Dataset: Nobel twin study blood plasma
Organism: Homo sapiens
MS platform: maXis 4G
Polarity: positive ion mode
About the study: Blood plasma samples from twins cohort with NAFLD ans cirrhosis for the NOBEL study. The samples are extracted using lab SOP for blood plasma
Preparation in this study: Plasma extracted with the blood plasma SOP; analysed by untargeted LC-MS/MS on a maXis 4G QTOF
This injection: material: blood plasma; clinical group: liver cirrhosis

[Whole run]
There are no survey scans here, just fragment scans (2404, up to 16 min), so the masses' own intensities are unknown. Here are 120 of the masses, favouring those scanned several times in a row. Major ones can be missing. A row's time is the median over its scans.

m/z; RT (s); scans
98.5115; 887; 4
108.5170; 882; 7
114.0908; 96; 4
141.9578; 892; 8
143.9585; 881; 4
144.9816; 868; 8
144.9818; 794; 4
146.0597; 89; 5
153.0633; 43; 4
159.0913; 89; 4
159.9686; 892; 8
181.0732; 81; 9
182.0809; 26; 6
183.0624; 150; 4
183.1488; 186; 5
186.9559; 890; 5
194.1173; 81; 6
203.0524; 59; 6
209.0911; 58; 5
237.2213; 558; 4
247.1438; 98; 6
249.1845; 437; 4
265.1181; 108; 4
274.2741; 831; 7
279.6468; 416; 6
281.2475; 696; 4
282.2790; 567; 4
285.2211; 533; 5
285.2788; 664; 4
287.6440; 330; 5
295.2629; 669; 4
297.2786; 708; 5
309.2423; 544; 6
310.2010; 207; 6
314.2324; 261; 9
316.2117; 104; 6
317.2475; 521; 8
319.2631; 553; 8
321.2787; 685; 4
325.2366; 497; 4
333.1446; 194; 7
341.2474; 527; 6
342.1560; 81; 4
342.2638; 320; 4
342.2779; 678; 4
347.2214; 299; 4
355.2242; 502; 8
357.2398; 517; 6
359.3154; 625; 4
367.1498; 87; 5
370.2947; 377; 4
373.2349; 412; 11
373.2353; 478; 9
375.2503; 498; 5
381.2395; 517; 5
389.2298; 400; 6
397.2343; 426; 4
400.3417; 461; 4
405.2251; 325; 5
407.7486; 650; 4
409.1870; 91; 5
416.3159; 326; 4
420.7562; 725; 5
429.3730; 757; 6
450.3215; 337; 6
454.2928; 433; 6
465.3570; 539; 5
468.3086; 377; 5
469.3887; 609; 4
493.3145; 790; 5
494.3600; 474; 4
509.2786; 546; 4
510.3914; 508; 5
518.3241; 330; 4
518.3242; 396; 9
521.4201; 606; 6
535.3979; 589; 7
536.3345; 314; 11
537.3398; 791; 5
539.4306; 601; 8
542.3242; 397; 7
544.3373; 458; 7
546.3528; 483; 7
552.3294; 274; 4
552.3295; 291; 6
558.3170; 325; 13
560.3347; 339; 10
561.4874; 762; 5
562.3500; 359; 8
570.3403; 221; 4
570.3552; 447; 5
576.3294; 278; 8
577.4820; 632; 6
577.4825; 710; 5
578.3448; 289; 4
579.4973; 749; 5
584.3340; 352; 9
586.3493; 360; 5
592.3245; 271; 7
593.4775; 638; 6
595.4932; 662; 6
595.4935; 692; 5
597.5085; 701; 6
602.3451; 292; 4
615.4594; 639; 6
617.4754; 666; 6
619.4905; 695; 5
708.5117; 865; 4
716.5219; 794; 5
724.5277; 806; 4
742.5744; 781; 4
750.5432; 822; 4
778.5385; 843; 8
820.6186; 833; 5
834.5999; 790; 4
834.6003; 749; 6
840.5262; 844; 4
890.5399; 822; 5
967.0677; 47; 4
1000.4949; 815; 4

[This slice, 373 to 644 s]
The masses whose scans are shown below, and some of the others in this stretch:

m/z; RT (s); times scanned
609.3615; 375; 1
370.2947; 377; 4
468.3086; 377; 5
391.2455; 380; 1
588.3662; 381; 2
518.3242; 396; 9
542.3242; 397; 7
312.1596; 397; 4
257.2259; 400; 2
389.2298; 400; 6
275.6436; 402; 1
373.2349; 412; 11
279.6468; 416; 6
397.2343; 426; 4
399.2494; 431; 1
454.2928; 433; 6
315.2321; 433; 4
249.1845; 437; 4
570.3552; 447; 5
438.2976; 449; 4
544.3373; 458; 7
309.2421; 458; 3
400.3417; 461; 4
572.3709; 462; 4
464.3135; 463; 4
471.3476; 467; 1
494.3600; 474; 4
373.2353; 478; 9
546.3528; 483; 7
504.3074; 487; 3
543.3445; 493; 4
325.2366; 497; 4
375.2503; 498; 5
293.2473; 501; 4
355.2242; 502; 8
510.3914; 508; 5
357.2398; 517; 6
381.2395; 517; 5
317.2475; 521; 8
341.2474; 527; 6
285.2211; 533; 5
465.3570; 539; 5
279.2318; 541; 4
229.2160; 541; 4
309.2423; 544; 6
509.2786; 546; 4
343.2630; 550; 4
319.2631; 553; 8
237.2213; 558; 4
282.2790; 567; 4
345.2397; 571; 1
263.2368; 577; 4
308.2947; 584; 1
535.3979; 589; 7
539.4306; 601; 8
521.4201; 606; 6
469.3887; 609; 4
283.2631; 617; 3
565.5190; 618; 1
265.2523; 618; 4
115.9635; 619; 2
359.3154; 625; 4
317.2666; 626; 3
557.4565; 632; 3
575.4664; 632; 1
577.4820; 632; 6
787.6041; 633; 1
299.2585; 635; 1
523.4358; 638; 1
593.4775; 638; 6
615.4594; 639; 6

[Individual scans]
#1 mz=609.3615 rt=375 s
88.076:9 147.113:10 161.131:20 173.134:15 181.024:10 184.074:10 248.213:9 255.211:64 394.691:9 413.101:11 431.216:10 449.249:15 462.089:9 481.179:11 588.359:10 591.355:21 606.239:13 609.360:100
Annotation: Best ion formula, uncertain: C33H53O10+. This scan alone may not settle the call.

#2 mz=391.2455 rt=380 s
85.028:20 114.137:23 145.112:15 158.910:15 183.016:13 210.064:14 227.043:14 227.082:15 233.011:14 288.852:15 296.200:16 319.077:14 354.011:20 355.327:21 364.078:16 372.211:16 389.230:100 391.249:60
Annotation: Fragments with one fitting formula: 85.028 C4H5O2+.

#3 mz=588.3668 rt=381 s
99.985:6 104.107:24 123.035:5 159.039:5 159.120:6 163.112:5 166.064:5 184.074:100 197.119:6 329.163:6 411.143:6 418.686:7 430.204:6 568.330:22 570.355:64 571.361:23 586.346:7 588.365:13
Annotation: A weak lead: PC 22:3, C30H54NO8P, [M+H]+. This scan alone may not settle the call. Estimated probability 0.69.
Peak assignments: 104.107: C5H14NO+; 166.064: C12H8N+; 184.074: C5H15NO4P+; 570.355: C30H53NO7P+ loss of H2O; 588.365: C30H55NO8P+ precursor

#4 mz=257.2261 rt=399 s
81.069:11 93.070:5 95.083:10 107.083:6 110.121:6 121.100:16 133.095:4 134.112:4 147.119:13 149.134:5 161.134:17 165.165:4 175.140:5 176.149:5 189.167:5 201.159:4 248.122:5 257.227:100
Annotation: Best ion formula, uncertain: C19H29+.

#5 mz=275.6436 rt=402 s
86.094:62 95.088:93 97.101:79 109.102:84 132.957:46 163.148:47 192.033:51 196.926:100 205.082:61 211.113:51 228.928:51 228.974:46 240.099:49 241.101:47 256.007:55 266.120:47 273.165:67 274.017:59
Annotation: No confident match or formula.

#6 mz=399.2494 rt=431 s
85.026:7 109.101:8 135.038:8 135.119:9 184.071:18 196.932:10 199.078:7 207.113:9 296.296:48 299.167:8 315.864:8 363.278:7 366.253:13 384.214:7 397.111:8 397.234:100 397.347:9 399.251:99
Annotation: Fragments with one fitting formula: 109.101 C8H13+.

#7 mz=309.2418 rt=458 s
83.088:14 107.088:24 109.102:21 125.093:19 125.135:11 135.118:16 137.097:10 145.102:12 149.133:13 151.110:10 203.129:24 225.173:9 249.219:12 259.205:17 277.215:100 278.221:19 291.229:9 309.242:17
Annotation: Best ion formula, uncertain: C19H33O3+.

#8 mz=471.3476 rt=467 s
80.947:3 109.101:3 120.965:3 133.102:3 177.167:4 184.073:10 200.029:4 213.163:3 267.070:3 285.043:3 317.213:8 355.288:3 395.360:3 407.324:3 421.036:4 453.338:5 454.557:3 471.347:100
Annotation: Fragments with one fitting formula: 109.101 C8H13+.

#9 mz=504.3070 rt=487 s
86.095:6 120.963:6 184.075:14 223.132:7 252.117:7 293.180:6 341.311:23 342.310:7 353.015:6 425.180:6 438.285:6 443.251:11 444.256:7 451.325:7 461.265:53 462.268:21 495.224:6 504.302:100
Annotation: Ion formula C23H48NNaO7P+; adduct and structure open. This scan alone may not settle the call.

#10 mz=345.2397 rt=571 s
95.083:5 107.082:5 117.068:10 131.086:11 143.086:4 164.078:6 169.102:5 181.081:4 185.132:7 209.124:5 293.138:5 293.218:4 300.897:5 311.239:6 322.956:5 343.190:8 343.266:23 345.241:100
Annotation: Not annotated.

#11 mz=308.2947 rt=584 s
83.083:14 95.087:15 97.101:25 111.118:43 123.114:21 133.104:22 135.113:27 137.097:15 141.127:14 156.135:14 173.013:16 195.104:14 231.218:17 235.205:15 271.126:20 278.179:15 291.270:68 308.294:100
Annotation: Best ion formula, uncertain: C20H38NO+.

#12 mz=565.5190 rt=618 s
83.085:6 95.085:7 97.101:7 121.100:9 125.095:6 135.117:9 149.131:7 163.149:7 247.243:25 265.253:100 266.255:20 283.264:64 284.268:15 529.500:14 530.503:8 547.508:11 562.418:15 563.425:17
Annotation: Best ion formula, uncertain: C36H69O4+. This scan alone may not settle the call.

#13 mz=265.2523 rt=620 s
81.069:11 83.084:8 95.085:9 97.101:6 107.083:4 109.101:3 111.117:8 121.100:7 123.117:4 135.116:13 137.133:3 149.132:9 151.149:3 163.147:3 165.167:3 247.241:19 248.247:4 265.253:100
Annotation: Ion C18H33O+, likely [M+H-H2O]+ of C18H34O2; structure open. Estimated probability 0.80. Likely class: Fatty Acyls.
Peak assignments: 81.069: C6H9+; 95.085: C7H11+; 97.101: C7H13+; 109.101: C8H13+; 111.117: C8H15+; 121.100: C9H13+; 123.117: C9H15+; 135.116: C10H15+; 149.132: C11H17+; 163.147: C12H19+; 247.241: C18H31+ loss of H2O; 265.253: C18H33O+ precursor

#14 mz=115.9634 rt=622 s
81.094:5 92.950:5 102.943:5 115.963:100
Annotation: Likely inorganic or metal-containing ion. This scan alone may not settle the call. Estimated probability 0.78.

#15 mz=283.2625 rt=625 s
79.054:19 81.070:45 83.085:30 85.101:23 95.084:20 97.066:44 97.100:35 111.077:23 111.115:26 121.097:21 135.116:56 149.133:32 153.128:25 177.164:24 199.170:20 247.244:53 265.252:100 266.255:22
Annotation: Elutes with scan 13, and together they fit one molecule, C18H34O2, as [M+H-H2O]+ there and [M+H]+ here. That would make the ion C18H35O2+.

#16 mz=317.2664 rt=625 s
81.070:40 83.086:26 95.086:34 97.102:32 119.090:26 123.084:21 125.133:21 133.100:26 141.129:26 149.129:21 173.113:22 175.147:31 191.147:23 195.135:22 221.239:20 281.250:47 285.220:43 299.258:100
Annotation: Fragments with one fitting formula: 95.086 C7H11+, 81.070 C6H9+.

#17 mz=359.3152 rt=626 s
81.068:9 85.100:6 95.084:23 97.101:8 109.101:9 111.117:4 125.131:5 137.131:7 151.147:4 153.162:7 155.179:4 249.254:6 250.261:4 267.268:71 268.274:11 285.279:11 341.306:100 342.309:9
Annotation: Probably MG 18:0, C21H42O4, as [M+H]+.

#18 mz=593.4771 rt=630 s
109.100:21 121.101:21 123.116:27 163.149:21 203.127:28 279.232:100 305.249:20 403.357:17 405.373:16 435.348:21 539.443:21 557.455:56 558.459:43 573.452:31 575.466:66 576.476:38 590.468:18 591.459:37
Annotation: Ion formula C36H65O6+; adduct and structure open.

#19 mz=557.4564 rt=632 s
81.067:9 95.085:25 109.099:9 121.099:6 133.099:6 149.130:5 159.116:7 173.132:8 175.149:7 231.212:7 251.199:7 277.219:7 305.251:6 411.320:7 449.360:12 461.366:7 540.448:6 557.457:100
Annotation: Ion formula C36H61O4+; adduct and structure open. This scan alone may not settle the call.

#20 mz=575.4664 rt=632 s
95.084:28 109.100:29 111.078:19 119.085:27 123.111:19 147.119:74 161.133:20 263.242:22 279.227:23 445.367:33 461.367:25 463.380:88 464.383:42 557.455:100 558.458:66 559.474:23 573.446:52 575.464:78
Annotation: Best ion formula, uncertain: C36H63O5+.

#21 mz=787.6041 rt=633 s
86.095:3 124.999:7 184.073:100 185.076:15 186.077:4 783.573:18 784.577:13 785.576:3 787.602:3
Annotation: Ion formula C44H85NO8P+; adduct and structure open. Estimated probability 0.96. Likely class: Glycerophospholipids. The selected precursor is its M+1 isotope peak.

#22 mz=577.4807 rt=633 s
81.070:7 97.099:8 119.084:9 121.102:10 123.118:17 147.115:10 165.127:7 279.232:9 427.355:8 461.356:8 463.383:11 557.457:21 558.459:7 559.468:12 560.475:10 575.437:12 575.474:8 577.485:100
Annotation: Precursor loses H2O to 559.468. Fragments with one fitting formula: 165.127 C11H17O+, 81.070 C6H9+.

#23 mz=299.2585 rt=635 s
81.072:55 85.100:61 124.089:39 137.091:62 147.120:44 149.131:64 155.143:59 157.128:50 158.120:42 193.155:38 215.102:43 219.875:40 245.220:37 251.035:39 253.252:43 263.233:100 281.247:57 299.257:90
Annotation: Ion formula C18H35O3+; adduct and structure open. This scan alone may not settle the call.

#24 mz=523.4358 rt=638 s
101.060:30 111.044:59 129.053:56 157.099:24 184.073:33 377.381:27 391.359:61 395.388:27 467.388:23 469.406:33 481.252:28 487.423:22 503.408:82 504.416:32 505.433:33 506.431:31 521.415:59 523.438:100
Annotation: Fragments with one fitting formula: 111.044 C6H7O2+.

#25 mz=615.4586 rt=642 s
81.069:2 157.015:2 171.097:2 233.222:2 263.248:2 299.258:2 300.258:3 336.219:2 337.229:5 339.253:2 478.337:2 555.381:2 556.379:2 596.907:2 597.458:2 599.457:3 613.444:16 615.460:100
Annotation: Best ion formula, uncertain: C36H64NaO6+. This scan alone may not settle the call.

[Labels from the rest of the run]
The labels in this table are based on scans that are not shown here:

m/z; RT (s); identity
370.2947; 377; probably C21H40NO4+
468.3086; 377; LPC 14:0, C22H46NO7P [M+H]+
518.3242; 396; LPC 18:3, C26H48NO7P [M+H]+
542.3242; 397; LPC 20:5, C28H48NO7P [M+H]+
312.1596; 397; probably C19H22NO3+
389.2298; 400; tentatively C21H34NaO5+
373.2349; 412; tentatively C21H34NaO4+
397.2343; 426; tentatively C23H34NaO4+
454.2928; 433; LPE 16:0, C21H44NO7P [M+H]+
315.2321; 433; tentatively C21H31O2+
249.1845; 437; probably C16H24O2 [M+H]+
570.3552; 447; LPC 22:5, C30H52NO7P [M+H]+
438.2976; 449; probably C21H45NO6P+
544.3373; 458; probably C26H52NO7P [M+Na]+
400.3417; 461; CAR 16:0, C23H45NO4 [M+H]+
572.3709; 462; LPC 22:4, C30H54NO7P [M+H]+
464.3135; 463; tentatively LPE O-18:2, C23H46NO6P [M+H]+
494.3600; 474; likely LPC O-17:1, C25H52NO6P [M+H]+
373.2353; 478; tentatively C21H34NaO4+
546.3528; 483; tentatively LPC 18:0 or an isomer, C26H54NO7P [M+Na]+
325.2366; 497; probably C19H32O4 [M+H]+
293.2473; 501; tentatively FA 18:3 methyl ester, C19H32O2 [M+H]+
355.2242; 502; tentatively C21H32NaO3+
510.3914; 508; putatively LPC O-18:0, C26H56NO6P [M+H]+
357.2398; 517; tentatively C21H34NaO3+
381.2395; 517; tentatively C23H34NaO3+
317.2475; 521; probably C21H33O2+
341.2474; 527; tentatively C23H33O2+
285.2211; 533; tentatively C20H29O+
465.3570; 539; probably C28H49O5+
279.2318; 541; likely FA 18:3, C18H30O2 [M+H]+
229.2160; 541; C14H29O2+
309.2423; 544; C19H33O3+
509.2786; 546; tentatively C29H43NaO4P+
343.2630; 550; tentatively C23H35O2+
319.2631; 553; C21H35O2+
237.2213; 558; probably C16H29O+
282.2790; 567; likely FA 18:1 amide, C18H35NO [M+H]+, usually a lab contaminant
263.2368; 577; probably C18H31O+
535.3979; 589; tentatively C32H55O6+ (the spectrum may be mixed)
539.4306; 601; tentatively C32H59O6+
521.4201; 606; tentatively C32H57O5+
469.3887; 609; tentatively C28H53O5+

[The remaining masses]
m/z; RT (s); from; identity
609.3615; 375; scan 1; tentatively C33H53O10+
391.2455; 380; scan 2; unassigned
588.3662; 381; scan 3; tentatively PC 22:3, C30H54NO8P [M+H]+
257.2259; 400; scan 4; tentatively C19H29+
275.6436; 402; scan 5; unassigned
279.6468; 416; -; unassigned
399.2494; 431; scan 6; unassigned
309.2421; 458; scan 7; tentatively C19H33O3+
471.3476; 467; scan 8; unassigned
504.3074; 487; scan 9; probably C23H48NNaO7P+
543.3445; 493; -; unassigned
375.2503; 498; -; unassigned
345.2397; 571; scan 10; unassigned
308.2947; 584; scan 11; tentatively C20H38NO+
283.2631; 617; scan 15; probably C18H35O2+
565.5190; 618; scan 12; tentatively C36H69O4+
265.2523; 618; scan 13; probably C18H34O2 [M+H-H2O]+
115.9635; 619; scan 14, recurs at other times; probably an inorganic or metal-containing ion (perhaps background, or a peak's tail)
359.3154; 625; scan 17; likely MG 18:0, C21H42O4 [M+H]+
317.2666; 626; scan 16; unassigned
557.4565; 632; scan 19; probably C36H61O4+
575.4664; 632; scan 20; tentatively C36H63O5+
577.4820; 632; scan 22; unassigned
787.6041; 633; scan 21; perhaps an isotope peak of C44H85NO8P+
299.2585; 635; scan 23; probably C18H35O3+
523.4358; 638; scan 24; unassigned
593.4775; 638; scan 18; probably C36H65O6+
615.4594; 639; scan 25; tentatively C36H64NaO6+